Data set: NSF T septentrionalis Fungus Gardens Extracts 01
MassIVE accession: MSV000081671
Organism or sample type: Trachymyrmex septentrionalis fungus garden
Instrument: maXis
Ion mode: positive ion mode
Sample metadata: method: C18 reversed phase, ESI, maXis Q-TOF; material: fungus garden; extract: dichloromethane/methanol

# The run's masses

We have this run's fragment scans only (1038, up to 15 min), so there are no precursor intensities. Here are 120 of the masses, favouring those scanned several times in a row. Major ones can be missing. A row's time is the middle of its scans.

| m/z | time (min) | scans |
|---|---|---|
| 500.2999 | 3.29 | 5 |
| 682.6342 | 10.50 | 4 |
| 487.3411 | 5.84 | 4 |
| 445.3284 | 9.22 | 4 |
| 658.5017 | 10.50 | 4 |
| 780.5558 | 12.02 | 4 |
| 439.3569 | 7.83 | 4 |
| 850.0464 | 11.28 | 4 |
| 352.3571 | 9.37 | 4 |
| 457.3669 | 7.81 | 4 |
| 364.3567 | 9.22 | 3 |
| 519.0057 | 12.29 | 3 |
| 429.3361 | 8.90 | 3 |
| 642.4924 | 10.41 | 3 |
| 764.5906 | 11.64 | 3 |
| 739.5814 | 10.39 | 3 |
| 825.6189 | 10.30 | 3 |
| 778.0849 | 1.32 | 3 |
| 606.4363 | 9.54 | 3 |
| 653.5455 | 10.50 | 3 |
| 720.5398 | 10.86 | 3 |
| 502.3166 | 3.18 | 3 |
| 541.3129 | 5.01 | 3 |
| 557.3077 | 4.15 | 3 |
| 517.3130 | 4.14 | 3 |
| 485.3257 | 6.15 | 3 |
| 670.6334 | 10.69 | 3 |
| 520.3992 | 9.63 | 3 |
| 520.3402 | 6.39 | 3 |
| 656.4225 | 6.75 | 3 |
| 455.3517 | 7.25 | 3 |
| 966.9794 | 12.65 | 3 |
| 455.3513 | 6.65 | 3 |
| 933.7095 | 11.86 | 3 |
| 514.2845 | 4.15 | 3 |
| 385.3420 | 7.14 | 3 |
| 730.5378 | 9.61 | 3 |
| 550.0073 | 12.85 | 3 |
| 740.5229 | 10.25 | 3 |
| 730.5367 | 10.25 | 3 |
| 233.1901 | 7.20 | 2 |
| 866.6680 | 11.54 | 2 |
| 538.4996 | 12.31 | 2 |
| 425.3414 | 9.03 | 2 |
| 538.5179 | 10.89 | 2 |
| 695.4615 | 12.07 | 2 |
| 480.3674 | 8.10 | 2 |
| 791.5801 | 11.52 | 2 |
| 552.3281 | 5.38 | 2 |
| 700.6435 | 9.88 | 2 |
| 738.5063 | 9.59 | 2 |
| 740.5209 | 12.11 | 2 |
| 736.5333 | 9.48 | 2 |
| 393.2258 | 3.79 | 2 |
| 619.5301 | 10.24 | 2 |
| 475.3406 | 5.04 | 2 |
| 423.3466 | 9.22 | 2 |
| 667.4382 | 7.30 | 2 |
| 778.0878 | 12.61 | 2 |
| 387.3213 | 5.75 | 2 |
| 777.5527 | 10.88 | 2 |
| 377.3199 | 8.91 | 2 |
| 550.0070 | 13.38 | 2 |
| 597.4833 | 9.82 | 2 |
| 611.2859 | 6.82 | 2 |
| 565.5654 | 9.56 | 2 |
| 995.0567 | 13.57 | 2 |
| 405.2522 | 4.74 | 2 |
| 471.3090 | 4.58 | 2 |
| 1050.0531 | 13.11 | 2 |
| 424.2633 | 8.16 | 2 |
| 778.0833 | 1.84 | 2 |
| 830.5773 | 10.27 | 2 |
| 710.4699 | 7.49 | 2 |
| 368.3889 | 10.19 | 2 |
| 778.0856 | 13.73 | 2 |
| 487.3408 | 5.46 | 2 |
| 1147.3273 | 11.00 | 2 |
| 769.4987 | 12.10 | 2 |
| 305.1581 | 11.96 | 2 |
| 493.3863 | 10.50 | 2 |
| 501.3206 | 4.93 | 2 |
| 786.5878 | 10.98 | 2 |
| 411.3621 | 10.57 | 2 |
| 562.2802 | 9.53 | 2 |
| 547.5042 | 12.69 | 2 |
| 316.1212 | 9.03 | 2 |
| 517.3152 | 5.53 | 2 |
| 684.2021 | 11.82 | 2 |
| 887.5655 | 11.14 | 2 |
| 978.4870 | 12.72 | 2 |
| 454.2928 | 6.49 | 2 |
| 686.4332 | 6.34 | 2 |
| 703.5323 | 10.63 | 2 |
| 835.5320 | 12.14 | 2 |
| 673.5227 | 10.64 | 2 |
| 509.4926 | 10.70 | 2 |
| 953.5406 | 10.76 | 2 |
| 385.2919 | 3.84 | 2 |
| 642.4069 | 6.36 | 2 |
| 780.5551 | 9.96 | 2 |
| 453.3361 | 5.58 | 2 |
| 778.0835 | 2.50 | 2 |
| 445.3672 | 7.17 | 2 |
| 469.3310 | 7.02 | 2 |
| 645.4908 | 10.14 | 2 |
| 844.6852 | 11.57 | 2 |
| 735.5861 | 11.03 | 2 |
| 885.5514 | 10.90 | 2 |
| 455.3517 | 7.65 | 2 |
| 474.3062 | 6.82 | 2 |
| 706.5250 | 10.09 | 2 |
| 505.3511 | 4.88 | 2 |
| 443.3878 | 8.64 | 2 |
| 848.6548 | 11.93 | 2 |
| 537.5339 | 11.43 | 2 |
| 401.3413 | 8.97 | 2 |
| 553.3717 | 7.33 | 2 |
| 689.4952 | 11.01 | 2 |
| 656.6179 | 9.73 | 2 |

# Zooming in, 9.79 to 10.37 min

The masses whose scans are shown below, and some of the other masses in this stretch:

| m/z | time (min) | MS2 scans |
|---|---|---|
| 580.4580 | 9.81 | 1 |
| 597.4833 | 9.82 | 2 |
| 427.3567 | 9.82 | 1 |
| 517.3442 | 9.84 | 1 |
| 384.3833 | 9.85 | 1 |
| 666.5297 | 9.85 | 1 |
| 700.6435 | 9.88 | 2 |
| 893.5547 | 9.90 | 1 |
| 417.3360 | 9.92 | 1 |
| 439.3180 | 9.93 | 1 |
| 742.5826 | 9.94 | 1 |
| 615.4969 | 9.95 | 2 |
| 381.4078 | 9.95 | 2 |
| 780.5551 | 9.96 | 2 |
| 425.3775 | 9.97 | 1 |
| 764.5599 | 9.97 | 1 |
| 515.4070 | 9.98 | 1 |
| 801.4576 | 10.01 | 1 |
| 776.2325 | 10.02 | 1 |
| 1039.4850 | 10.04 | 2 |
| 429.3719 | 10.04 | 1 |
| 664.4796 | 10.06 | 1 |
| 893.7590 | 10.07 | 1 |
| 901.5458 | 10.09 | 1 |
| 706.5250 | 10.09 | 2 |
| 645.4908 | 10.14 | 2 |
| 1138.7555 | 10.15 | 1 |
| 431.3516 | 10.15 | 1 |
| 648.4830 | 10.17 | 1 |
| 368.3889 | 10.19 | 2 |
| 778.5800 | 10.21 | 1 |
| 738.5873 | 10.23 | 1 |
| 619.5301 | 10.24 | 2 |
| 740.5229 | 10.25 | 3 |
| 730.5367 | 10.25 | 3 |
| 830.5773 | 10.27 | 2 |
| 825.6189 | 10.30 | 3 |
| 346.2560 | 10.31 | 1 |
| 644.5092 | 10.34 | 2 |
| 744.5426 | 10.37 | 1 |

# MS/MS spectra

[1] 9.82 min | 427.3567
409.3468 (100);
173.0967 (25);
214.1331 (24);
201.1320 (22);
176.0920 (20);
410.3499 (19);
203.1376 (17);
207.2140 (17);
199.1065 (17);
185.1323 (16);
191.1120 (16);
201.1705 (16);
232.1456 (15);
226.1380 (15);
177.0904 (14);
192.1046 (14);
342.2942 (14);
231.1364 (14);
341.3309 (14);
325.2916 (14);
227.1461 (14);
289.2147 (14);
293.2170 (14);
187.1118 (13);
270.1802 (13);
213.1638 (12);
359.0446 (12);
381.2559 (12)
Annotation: The ion is C29H47O2+.

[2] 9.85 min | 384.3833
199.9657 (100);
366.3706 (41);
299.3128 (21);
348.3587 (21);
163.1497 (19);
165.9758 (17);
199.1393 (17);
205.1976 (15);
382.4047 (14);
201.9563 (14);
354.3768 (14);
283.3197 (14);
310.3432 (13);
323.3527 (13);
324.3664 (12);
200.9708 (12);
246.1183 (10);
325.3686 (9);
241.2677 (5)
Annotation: Tentative composition C24H50NO2+. Some main peaks are unassigned, so the spectrum may be mixed.

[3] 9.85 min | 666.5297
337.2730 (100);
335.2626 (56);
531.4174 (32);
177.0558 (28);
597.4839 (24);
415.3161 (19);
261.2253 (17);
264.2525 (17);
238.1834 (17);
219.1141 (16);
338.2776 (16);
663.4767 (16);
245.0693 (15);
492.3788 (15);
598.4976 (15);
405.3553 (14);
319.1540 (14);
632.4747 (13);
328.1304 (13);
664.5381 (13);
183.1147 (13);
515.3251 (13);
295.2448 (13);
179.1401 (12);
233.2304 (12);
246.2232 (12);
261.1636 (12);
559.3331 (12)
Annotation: The ion is C39H72NO7+. This scan alone may not settle the call.

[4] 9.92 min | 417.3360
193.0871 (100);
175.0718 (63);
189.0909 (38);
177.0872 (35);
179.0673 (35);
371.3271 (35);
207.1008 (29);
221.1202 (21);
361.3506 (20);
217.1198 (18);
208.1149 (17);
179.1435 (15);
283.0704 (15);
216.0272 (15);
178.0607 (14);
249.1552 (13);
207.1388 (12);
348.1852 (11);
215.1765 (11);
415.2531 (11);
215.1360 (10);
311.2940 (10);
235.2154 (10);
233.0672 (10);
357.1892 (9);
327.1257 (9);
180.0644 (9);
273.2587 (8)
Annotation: The ion is C27H45O3+. Some main peaks are unassigned, so the spectrum may be mixed.

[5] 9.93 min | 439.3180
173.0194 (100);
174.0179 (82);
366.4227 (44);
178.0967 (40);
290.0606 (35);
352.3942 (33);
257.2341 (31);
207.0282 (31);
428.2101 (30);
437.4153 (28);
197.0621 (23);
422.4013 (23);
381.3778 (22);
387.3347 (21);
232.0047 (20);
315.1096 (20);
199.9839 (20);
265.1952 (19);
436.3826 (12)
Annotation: Tentative composition C27H44NaO3+. This scan alone may not settle the call.

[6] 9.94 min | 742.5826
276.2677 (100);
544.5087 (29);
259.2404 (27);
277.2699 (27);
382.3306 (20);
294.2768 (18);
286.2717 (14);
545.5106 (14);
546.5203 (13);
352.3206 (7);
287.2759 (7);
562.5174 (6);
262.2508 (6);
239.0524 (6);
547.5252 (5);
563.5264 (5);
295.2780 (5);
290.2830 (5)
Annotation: A weak lead: HexCer 36:2;O3, C42H79NO9, [M+H]+. This scan alone may not settle the call.
Peaks:
- 276.2677: C19H34N+
- 290.2830: C20H36N+
- 352.3206: C22H42NO2+
- 382.3306: C23H44NO3+
- 544.5087: C36H66NO2+
- 562.5174: C36H68NO3+

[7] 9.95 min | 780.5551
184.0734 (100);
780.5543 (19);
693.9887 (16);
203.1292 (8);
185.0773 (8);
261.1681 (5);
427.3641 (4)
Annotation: PC 36:5, C44H78NO8P, [M+H]+; phosphatidylcholine by its class-specific fragments.
Peaks:
- 184.0734: C5H15NO4P+
- 780.5543: C44H79NO8P+ (precursor)

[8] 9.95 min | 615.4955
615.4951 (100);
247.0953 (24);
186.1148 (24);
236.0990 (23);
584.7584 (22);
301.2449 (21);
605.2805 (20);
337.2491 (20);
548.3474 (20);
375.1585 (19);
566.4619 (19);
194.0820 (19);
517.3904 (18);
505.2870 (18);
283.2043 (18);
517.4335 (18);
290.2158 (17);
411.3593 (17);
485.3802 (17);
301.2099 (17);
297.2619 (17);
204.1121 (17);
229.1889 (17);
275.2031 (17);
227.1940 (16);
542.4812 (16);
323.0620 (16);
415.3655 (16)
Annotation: Tentative composition C39H67O5+. This scan alone may not settle the call. Some main peaks are unassigned, so the spectrum may be mixed.

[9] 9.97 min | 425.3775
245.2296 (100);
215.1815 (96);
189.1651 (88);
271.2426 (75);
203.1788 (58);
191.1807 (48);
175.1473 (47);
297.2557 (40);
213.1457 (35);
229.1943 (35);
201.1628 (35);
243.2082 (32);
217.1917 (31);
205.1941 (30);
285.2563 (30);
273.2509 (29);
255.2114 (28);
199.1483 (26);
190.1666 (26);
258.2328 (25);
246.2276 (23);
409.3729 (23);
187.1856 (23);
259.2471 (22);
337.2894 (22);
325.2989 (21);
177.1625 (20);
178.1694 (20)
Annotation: The ion is C30H49O+. This scan alone may not settle the call.

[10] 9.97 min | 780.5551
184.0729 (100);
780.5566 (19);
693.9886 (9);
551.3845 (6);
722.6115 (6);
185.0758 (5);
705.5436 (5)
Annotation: phosphatidylcholine; PC 36:5; C44H78NO8P; [M+H]+.
Peaks:
- 184.0729: C5H15NO4P+
- 551.3845: C32H56O5P+
- 780.5566: C44H79NO8P+ (precursor)

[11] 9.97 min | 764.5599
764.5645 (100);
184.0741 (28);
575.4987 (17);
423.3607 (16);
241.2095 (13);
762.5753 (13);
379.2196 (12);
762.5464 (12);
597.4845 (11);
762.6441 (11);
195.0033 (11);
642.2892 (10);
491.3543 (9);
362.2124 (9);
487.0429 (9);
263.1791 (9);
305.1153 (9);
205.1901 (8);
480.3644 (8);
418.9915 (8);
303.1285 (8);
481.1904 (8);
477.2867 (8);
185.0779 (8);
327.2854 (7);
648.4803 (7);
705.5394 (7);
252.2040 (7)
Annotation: [M+H]+ of PC O-36:6, C44H78NO7P (rule-based lipid annotation).
Peaks:
- 184.0741: C5H15NO4P+
- 263.1791: C20H23+
- 305.1153: C13H22O6P+
- 362.2124: C24H28NO2+
- 764.5645: C44H79NO7P+ (precursor)

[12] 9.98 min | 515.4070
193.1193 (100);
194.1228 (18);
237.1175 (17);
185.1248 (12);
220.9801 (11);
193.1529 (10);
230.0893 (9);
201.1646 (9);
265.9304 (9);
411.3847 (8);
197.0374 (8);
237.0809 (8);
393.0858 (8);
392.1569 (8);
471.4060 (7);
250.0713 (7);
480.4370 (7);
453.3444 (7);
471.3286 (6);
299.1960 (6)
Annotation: Tentative composition C31H56NaO4+. Another ion of the same compound would help confirm this.
Peaks:
- 193.1193: C10H18NaO2+
- 411.3847: C26H51O3+

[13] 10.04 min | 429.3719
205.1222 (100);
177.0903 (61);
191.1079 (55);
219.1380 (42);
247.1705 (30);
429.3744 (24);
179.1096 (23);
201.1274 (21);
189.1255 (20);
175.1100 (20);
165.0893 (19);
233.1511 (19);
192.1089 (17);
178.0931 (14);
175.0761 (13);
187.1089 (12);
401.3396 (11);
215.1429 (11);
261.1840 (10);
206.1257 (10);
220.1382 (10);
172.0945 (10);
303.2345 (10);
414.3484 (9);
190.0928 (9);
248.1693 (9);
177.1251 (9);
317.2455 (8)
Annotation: The ion is C29H49O2+. This scan alone may not settle the call.
Peaks:
- 175.0761: C11H11O2+
- 177.0903: C11H13O2+
- 201.1274: C14H17O+
- 205.1222: C13H17O2+
- 215.1429: C15H19O+
- 219.1380: C14H19O2+
- 261.1840: C17H25O2+
- 401.3396: C27H45O2+ loss of C2H4
- 429.3744: C29H49O2+ (precursor)

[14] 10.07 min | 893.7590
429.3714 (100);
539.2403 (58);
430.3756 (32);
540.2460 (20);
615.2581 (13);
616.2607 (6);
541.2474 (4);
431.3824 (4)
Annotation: Tentative composition C58H101O6+. Some main peaks are unassigned, so the spectrum may be mixed.

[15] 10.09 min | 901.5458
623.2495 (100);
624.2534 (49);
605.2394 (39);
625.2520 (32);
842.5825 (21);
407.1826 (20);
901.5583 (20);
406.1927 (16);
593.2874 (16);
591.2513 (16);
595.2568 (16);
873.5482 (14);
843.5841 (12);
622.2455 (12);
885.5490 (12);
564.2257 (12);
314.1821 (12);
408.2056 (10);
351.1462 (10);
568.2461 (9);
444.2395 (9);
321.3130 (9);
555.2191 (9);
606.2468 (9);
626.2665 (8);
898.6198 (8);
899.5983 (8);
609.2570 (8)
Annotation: Tentative composition C55H73N4O7+.
Chance of each structure for C55H72N4O7 [M+H]+:
- C=Cc1c(C)c2cc3nc(c4c5[nH]c(cc6nc(cc1[nH]2)C(C=O)=C6CC)c(C)c5C(=O)C4(O)C(=O)OC)C(CCC(=O)OCC=C(C)CCCC(C)CCCC(C)CCCC(C)C)C3C (0.09)
- C=CC1=C(C)C2=NC1=CC1=NC(=C(CC)C1=CO)C=c1[nH]c3c(c1C)C(=O)C(O)(C(=O)OC)C=3C1=NC(=C2)C(C)C1CCC(=O)OCC=C(C)CCCC(C)CCCC(C)CCCC(C)C (0.03)
- something else (0.88)
Peaks:
- 314.1821: C15H26N2O5+•
- 407.1826: C20H27N2O7+
- 408.2056: C27H26N3O+
- 444.2395: C25H34NO6+
- 564.2257: C34H32N2O6+•
- 591.2513: C36H35N2O6+
- 593.2874: C38H41O6+
- 595.2568: C34H35N4O6+
- 605.2394: C35H33N4O6+
- 606.2468: C37H36NO7+
- 609.2570: C36H37N2O7+
- 623.2495: C35H35N4O7+
- 873.5482: C54H73N4O6+ loss of CO

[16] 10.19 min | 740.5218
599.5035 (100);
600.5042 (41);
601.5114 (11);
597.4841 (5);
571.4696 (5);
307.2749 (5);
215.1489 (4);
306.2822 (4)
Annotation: Lipid: PE 36:4 (C41H74NO8P, [M+H]+).
Peaks:
- 571.4696: C37H63O4+
- 597.4841: C32H70O7P+
- 599.5035: C39H67O4+

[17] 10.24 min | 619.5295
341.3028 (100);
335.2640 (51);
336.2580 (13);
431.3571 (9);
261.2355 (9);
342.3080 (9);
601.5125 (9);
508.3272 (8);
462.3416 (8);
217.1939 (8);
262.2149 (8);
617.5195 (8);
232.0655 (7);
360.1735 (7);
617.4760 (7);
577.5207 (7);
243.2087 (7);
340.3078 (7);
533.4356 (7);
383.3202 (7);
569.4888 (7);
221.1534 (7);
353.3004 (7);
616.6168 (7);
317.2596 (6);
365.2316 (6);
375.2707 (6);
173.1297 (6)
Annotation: The ion is C39H71O5+.

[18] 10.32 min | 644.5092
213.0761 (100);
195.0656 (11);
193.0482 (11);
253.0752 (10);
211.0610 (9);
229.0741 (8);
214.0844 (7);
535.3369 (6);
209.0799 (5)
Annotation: Tentative composition C36H70NO8+. This scan alone may not settle the call.
Peaks:
- 195.0656: C10H11O4+
- 209.0799: C11H13O4+
- 213.0761: C10H13O5+

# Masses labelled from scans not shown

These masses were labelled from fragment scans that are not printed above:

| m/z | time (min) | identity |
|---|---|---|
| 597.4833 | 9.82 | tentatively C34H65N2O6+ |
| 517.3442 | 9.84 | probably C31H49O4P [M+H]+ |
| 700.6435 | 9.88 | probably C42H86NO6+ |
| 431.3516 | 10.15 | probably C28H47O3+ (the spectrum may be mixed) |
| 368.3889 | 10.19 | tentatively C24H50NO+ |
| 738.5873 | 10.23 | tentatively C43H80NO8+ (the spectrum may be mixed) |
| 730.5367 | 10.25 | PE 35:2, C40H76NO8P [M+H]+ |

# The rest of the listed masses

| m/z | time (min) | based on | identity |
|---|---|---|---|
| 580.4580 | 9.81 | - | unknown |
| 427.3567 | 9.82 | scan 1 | probably C29H47O2+ |
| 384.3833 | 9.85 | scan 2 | tentatively C24H50NO2+ (the spectrum may be mixed) |
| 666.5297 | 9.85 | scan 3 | probably C39H72NO7+ |
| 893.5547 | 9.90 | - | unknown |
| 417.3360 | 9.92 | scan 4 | probably C27H45O3+ (the spectrum may be mixed) |
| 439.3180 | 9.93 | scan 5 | tentatively C27H44NaO3+ |
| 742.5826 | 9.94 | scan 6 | tentatively HexCer 36:2;O3, C42H79NO9 [M+H]+ |
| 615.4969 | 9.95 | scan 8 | tentatively C39H67O5+ (the spectrum may be mixed) |
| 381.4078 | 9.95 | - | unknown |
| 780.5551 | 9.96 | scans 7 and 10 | PC 36:5, C44H78NO8P [M+H]+ |
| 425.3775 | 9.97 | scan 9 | probably C30H49O+ |
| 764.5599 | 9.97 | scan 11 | PC O-36:6, C44H78NO7P [M+H]+ |
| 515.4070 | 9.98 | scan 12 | tentatively C31H56NaO4+ |
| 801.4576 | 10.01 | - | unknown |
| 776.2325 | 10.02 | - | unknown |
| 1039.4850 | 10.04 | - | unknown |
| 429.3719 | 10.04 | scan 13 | probably C29H49O2+ |
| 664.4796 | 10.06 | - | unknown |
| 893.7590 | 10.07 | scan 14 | tentatively C58H101O6+ (the spectrum may be mixed) |
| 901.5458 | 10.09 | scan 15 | tentatively C55H73N4O7+ |
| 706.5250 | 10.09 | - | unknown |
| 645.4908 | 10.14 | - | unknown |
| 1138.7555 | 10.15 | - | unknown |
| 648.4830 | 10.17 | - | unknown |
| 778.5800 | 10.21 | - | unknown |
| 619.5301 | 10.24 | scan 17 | probably C39H71O5+ |
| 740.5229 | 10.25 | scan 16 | PE 36:4, C41H74NO8P [M+H]+ |
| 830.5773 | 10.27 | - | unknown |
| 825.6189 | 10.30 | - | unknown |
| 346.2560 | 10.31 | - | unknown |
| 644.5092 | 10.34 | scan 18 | tentatively C36H70NO8+ |
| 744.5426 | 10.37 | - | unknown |